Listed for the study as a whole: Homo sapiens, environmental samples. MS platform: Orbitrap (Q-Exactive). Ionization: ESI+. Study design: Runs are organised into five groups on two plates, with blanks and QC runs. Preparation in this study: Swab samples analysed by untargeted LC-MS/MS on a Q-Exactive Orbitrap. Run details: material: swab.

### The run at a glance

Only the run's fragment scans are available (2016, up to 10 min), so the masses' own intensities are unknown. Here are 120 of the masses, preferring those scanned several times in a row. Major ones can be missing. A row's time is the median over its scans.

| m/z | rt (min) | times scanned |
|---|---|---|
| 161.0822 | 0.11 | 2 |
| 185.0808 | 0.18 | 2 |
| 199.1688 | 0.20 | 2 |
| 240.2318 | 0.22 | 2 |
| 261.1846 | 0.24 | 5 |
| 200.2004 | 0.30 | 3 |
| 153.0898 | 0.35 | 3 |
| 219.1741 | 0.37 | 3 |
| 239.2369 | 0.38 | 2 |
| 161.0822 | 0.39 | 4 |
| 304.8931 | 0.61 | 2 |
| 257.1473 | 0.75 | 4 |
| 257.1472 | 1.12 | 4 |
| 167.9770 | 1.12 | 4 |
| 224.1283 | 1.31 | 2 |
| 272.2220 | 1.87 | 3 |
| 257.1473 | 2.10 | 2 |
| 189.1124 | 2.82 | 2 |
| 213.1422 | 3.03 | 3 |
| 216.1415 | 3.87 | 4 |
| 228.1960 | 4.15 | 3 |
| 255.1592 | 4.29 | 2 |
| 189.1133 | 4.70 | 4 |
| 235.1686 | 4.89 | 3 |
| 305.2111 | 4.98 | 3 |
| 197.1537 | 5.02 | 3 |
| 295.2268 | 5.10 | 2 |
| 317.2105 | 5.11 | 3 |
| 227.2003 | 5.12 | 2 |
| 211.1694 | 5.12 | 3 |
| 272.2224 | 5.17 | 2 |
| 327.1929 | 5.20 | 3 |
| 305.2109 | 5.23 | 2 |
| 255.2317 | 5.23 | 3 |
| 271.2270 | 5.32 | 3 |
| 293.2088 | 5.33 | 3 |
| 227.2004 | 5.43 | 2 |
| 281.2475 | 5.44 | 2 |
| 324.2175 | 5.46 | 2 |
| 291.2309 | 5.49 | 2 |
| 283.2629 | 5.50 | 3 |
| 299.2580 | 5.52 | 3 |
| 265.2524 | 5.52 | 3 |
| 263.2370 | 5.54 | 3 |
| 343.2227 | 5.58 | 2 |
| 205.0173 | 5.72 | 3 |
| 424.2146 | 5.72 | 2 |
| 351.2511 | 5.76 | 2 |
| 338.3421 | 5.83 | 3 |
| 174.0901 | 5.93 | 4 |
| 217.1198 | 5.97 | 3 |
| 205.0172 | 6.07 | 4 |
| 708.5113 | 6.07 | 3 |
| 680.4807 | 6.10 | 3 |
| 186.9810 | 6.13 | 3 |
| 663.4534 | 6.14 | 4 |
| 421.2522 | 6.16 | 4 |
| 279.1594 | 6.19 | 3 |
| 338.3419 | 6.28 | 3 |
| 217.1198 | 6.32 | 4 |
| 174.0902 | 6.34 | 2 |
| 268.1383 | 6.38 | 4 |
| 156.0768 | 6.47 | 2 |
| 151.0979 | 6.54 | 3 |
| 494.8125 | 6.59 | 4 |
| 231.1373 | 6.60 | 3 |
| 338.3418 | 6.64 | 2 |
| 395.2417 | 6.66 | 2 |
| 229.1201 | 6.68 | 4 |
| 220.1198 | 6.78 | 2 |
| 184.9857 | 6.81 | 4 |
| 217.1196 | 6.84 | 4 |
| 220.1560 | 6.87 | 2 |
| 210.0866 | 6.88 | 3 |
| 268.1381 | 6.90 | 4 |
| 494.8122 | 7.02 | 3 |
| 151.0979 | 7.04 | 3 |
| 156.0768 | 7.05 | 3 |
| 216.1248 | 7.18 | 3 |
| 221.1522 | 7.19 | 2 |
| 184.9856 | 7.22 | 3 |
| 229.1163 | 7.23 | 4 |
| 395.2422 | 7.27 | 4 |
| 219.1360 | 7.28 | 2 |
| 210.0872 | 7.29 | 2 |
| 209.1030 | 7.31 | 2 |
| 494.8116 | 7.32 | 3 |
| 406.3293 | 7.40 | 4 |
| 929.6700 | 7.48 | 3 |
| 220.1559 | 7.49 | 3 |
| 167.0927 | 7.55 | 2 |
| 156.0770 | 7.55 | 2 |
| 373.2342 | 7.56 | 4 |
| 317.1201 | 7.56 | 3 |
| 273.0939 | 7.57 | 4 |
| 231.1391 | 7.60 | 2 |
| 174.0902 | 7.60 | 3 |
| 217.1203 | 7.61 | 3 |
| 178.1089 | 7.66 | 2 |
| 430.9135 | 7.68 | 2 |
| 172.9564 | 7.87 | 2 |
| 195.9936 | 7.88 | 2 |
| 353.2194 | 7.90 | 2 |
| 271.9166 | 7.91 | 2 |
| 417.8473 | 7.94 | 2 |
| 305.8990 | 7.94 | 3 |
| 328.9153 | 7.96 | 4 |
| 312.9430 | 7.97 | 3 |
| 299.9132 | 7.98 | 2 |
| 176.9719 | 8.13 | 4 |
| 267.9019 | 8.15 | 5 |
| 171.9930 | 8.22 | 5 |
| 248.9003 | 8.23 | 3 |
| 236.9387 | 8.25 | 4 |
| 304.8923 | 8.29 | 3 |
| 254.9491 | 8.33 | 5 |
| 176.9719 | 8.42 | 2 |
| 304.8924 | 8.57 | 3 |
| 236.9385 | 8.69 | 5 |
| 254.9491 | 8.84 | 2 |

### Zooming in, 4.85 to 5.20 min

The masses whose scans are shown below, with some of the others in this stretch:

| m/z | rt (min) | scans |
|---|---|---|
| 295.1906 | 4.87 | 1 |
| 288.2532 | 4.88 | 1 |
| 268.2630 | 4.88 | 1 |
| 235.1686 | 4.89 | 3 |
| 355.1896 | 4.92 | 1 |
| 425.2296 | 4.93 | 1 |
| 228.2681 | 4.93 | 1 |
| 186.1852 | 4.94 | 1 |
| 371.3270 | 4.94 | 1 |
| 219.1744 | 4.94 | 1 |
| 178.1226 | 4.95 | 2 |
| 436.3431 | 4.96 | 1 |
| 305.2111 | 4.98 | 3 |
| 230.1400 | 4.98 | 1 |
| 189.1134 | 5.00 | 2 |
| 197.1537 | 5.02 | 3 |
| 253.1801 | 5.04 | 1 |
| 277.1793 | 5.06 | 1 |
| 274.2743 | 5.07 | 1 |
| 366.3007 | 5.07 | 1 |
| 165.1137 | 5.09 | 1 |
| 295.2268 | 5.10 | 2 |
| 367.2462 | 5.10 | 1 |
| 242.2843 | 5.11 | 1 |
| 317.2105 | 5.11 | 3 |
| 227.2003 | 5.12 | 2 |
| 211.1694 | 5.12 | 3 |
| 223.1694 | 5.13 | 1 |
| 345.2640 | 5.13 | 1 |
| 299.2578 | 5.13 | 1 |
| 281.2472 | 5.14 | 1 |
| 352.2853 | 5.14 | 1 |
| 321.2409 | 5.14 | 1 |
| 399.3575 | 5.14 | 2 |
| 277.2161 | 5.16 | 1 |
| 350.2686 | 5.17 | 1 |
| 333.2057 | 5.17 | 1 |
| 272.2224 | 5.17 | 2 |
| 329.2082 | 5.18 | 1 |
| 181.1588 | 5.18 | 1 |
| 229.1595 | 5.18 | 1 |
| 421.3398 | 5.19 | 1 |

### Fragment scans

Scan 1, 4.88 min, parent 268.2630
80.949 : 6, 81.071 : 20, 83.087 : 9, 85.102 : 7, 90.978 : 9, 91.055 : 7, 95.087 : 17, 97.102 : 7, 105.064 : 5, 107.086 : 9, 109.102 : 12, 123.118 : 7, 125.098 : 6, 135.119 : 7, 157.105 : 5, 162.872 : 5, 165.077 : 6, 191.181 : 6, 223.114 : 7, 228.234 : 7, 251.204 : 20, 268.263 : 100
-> Best ion formula, uncertain: C17H34NO+. (p = 0.69).
Fragment ions:
  268.263: C17H34NO+ (precursor)
  228.234: C14H30NO+ loss of C3H4
  123.118: C9H15+
  109.102: C8H13+
  107.086: C8H11+
  97.102: C7H13+
  95.087: C7H11+
  91.055: C7H7+
  85.102: C6H13+
  83.087: C6H11+
  81.071: C6H9+

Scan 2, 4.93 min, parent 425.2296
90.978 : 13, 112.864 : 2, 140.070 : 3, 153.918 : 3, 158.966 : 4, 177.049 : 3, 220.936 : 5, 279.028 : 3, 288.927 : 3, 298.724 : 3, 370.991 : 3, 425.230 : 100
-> Best ion formula, uncertain: C24H34NaO5+. This ion alone may not settle the call.

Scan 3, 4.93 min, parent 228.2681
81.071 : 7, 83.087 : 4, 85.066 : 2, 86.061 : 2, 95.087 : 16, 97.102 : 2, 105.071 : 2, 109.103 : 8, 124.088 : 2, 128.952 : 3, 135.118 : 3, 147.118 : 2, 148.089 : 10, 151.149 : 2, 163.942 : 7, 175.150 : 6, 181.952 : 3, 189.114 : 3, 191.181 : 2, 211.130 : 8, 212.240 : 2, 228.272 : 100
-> Unknown.

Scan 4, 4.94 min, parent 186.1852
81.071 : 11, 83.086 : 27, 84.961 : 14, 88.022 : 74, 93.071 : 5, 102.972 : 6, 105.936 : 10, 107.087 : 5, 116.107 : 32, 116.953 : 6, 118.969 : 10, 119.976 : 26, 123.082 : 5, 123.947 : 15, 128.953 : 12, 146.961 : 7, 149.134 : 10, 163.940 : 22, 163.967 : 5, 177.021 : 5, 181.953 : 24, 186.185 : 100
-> Best ion formula, uncertain: C11H24NO+. Much of the strong signal is not assigned to this ion.

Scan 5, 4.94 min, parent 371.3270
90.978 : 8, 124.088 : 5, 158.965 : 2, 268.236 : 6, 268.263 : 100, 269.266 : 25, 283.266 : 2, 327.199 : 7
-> Best ion formula, uncertain: C21H43N2O3+. This scan alone may not settle the call.

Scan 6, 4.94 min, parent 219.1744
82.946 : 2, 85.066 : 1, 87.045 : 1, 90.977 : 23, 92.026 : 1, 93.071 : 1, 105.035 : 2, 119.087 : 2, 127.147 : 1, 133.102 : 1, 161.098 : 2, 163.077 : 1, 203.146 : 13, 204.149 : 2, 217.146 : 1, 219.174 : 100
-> Composition C15H23O+; not identified further. This scan alone may not settle the call.

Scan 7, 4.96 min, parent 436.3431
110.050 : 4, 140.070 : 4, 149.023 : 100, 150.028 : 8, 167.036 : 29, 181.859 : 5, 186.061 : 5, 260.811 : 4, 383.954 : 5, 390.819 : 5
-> Composition C26H46NO4+; not identified further. (p = 0.96). Class: Benzene and substituted derivatives. This scan alone may not settle the call.
Possible structures for C26H42O4 [M+NH4]+ (probability):
  Dinonyl phthalate, CCCCCCCCCOC(=O)c1ccccc1C(=O)OCCCCCCCCC: 26%
  2-octadecoxycarbonylbenzoic acid, CCCCCCCCCCCCCCCCCCOC(=O)c1ccccc1C(=O)O: 8%
  Octyl decyl phthalate, CCCCCCCCCCOC(=O)c1ccccc1C(=O)OCCCCCCCC: 5%
  2-(11-methylheptadecoxycarbonyl)benzoic acid, CCCCCCC(C)CCCCCCCCCCOC(=O)c1ccccc1C(=O)O: 3%
  Di(2,6-dimethyl-4-heptyl) phthalate, CC(C)CC(CC(C)C)OC(=O)c1ccccc1C(=O)OC(CC(C)C)CC(C)C: 3%
  not listed: 55%
Fragment ions:
  149.023: C8H5O3+

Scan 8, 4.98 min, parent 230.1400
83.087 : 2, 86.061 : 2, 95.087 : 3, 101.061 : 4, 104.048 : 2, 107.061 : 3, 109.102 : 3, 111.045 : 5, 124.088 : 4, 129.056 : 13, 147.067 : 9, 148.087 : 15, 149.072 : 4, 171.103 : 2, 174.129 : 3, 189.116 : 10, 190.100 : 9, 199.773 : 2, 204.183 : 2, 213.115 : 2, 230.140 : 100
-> Best ion formula, uncertain: C12H16N5+.

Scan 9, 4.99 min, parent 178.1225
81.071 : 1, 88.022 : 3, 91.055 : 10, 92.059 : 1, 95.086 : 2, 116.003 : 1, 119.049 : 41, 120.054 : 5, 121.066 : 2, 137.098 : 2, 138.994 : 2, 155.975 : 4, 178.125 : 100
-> Precursor loses C3H9N to 119.049. By mass alone: 91.055 C7H7+. Often a marker: 91.055 (benzyl or tropylium); isomers are possible. Ranked ion formulas (unconfirmed): C11H16NO+ 0.45.

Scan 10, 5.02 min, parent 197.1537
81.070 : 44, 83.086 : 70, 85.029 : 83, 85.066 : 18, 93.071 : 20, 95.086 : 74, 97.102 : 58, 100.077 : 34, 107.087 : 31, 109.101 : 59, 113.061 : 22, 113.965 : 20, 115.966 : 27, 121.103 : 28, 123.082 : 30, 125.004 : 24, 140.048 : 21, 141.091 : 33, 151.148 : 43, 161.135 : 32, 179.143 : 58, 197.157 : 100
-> Precursor loses H2O to 179.143, CH2O2 to 151.148, C4H8 to 141.091. By mass alone: 151.148 C11H19+, 109.101 C8H13+, 97.102 C7H13+, 95.086 C7H11+, 85.029 C4H5O2+, 83.086 C6H11+, 81.070 C6H9+.

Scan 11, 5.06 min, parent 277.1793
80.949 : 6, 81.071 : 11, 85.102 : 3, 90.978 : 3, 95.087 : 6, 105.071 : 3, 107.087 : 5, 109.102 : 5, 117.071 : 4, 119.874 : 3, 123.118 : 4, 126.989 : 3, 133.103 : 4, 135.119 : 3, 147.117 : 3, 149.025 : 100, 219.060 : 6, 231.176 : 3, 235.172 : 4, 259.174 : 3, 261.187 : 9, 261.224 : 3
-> Composition C17H25O3+; not identified further. This scan alone may not settle the call. Much of the strong signal is not assigned to this ion.

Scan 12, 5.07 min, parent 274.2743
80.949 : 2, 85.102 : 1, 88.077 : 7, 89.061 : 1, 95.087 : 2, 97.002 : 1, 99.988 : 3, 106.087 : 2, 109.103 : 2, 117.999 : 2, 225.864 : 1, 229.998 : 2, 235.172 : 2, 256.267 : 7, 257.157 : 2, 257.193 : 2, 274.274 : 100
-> Composition C16H36NO2+; not identified further.

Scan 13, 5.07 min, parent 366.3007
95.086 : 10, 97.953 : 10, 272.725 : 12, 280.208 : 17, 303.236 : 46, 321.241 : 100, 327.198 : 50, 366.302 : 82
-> Best ion formula, uncertain: C22H40NO3+. This scan alone may not settle the call.

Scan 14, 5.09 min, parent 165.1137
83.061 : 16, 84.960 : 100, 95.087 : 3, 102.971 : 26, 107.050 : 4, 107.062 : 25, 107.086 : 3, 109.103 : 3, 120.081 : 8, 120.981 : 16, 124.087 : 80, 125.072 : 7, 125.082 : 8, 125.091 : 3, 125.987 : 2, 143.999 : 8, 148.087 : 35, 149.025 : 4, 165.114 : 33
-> Best ion formula, uncertain: C8H13N4+. Much of the strong signal is not assigned to this ion.

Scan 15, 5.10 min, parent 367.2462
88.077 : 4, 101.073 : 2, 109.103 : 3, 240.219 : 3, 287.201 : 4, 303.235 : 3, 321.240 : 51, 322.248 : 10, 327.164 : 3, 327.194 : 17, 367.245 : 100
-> Best ion formula, uncertain: C19H36NaO5+. This scan alone may not settle the call.

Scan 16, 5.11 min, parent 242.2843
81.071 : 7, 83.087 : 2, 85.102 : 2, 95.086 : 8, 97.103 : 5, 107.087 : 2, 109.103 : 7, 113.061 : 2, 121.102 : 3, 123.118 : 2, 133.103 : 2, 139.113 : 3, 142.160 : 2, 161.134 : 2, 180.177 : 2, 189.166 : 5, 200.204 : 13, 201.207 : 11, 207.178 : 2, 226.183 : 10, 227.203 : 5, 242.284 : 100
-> Best ion formula, uncertain: C16H36N+. This scan alone may not settle the call.

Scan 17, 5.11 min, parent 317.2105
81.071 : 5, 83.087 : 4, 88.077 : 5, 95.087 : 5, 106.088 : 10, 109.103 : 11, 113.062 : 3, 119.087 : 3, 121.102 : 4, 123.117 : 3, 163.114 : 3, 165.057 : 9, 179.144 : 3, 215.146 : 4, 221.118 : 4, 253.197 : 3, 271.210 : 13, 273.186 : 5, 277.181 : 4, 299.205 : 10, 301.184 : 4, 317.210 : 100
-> By mass alone: 123.117 C9H15+, 121.102 C9H13+.

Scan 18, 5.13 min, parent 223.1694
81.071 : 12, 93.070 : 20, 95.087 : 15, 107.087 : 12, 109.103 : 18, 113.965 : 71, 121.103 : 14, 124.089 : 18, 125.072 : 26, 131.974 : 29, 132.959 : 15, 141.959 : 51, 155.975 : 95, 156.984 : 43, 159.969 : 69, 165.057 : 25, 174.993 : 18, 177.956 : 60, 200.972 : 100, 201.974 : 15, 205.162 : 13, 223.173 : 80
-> By mass alone: 93.070 C7H9+.

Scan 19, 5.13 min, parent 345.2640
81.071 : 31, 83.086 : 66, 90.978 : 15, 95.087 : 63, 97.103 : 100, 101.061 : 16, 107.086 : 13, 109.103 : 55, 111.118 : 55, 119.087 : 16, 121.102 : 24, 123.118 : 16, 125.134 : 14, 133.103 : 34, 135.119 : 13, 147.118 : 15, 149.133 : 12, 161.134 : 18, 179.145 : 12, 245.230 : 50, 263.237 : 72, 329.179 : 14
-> Composition C19H37O5+; not identified further. This scan alone may not settle the call.

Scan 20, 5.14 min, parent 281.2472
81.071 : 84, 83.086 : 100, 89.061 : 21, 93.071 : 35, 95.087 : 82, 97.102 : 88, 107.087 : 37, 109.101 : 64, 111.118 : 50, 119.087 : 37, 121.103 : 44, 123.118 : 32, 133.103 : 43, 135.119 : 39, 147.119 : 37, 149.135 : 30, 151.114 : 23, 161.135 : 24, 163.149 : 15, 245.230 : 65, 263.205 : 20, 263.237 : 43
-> Composition C18H33O2+; not identified further. This scan alone may not settle the call.

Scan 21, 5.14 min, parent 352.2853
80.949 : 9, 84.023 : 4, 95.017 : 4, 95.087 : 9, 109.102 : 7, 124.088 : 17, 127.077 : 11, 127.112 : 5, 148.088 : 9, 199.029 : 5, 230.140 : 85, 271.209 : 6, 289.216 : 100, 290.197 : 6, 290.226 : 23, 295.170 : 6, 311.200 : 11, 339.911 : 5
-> By mass alone: 127.112 C8H15O+, 109.102 C8H13+.

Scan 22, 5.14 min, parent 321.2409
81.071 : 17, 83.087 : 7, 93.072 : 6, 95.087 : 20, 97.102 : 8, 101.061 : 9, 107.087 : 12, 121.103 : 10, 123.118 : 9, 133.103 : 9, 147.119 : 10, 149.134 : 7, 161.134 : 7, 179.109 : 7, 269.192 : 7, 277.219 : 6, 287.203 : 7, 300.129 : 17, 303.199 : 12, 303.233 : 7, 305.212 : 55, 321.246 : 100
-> Best ion formula, uncertain: C20H33O3+. This scan alone may not settle the call. (p = 0.74).
Fragment ions:
  321.246: C20H33O3+ (precursor)
  305.212: C19H29O3+ loss of CH4
  303.233: C20H31O2+ loss of H2O
  287.203: C19H27O2+
  269.192: C19H25O+
  161.134: C12H17+
  149.134: C11H17+
  133.103: C10H13+
  123.118: C9H15+
  121.103: C9H13+
  107.087: C8H11+
  101.061: C5H9O2+
  97.102: C7H13+
  83.087: C6H11+
  81.071: C6H9+

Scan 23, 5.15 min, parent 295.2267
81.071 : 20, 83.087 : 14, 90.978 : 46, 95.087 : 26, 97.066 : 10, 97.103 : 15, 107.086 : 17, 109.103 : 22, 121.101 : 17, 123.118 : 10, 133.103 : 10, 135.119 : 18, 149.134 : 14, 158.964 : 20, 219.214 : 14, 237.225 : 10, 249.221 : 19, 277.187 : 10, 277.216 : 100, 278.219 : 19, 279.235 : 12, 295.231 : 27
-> Composition C18H31O3+; not identified further. Much of the strong signal is not assigned to this ion.

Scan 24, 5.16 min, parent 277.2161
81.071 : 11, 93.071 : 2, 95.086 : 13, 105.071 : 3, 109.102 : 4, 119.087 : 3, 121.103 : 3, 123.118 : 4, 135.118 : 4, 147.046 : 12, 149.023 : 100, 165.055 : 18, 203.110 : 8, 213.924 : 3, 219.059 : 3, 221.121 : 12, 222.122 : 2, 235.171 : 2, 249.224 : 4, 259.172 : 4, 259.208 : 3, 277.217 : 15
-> Composition C18H29O2+; not identified further. This scan alone may not settle the call. Much of the strong signal is not assigned to this ion.

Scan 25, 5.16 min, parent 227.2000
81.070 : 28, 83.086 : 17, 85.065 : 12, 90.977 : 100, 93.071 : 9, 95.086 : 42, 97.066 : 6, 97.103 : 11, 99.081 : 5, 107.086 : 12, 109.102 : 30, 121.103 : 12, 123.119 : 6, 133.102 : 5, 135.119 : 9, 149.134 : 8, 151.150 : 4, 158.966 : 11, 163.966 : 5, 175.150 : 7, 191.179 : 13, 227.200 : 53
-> Ion C14H27O2+, likely [M+H]+ of C14H26O2; structure open. (p = 0.99).
Fragment ions:
  227.200: C14H27O2+ (precursor)
  109.102: C8H13+
  107.086: C8H11+
  99.081: C6H11O+
  97.103: C7H13+
  95.086: C7H11+
  85.065: C5H9O+
  83.086: C6H11+
  81.070: C6H9+

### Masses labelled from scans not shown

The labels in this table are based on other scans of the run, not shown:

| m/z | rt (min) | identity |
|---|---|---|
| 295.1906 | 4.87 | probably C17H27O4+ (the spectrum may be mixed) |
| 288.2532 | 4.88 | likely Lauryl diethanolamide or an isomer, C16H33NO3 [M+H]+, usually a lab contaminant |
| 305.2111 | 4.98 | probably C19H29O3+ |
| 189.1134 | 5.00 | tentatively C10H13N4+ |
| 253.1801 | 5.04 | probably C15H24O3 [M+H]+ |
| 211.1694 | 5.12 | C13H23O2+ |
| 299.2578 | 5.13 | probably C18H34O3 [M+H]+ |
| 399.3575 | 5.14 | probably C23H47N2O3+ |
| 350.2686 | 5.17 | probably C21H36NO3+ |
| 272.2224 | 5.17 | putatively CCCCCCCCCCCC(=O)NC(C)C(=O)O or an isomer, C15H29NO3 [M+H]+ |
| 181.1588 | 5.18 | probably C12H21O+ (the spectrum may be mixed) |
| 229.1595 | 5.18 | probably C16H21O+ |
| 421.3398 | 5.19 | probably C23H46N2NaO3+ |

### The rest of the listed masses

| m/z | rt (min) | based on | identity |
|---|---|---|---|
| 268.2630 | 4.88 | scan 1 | tentatively C17H34NO+ |
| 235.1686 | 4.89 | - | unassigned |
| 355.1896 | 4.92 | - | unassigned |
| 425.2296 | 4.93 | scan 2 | tentatively C24H34NaO5+ |
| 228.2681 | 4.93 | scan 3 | unassigned |
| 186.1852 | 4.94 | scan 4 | tentatively C11H24NO+ (the spectrum may be mixed) |
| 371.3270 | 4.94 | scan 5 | tentatively C21H43N2O3+ |
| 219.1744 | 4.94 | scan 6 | probably C15H23O+ |
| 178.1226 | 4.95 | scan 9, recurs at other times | unassigned (perhaps background, or a peak's tail) |
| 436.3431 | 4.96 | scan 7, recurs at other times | probably C26H46NO4+ (perhaps background, or a peak's tail) |
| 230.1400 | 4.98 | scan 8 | tentatively C12H16N5+ |
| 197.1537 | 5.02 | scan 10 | unassigned |
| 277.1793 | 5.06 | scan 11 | probably C17H25O3+ (the spectrum may be mixed) |
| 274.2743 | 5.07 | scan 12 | probably C16H36NO2+ |
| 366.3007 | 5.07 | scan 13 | tentatively C22H40NO3+ |
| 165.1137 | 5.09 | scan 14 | tentatively C8H13N4+ (the spectrum may be mixed) |
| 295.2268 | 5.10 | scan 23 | probably C18H31O3+ (the spectrum may be mixed) |
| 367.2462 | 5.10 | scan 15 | tentatively C19H36NaO5+ |
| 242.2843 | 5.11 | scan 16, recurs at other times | tentatively C16H36N+ (perhaps background, or a peak's tail) |
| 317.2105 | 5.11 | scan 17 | unassigned |
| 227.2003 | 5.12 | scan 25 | probably C14H26O2 [M+H]+ |
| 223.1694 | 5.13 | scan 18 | unassigned |
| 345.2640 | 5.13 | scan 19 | probably C19H37O5+ |
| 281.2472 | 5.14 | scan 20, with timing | probably [M+H-H2O]+ of the molecule that gives 299.2578 (C18H34O3) |
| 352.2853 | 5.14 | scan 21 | unassigned |
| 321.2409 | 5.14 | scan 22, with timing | tentatively C20H33O3+, though it may just be [M+Na]+ of the molecule that gives 299.2578 (C18H34O3) |
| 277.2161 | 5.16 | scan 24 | probably C18H29O2+ (the spectrum may be mixed) |
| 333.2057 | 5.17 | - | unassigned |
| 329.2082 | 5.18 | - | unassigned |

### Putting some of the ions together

- At 5.13 min, 2 masses probably come from one molecule, C18H34O3: 299.2578 [M+H]+ and 281.2472 [M+H-H2O]+.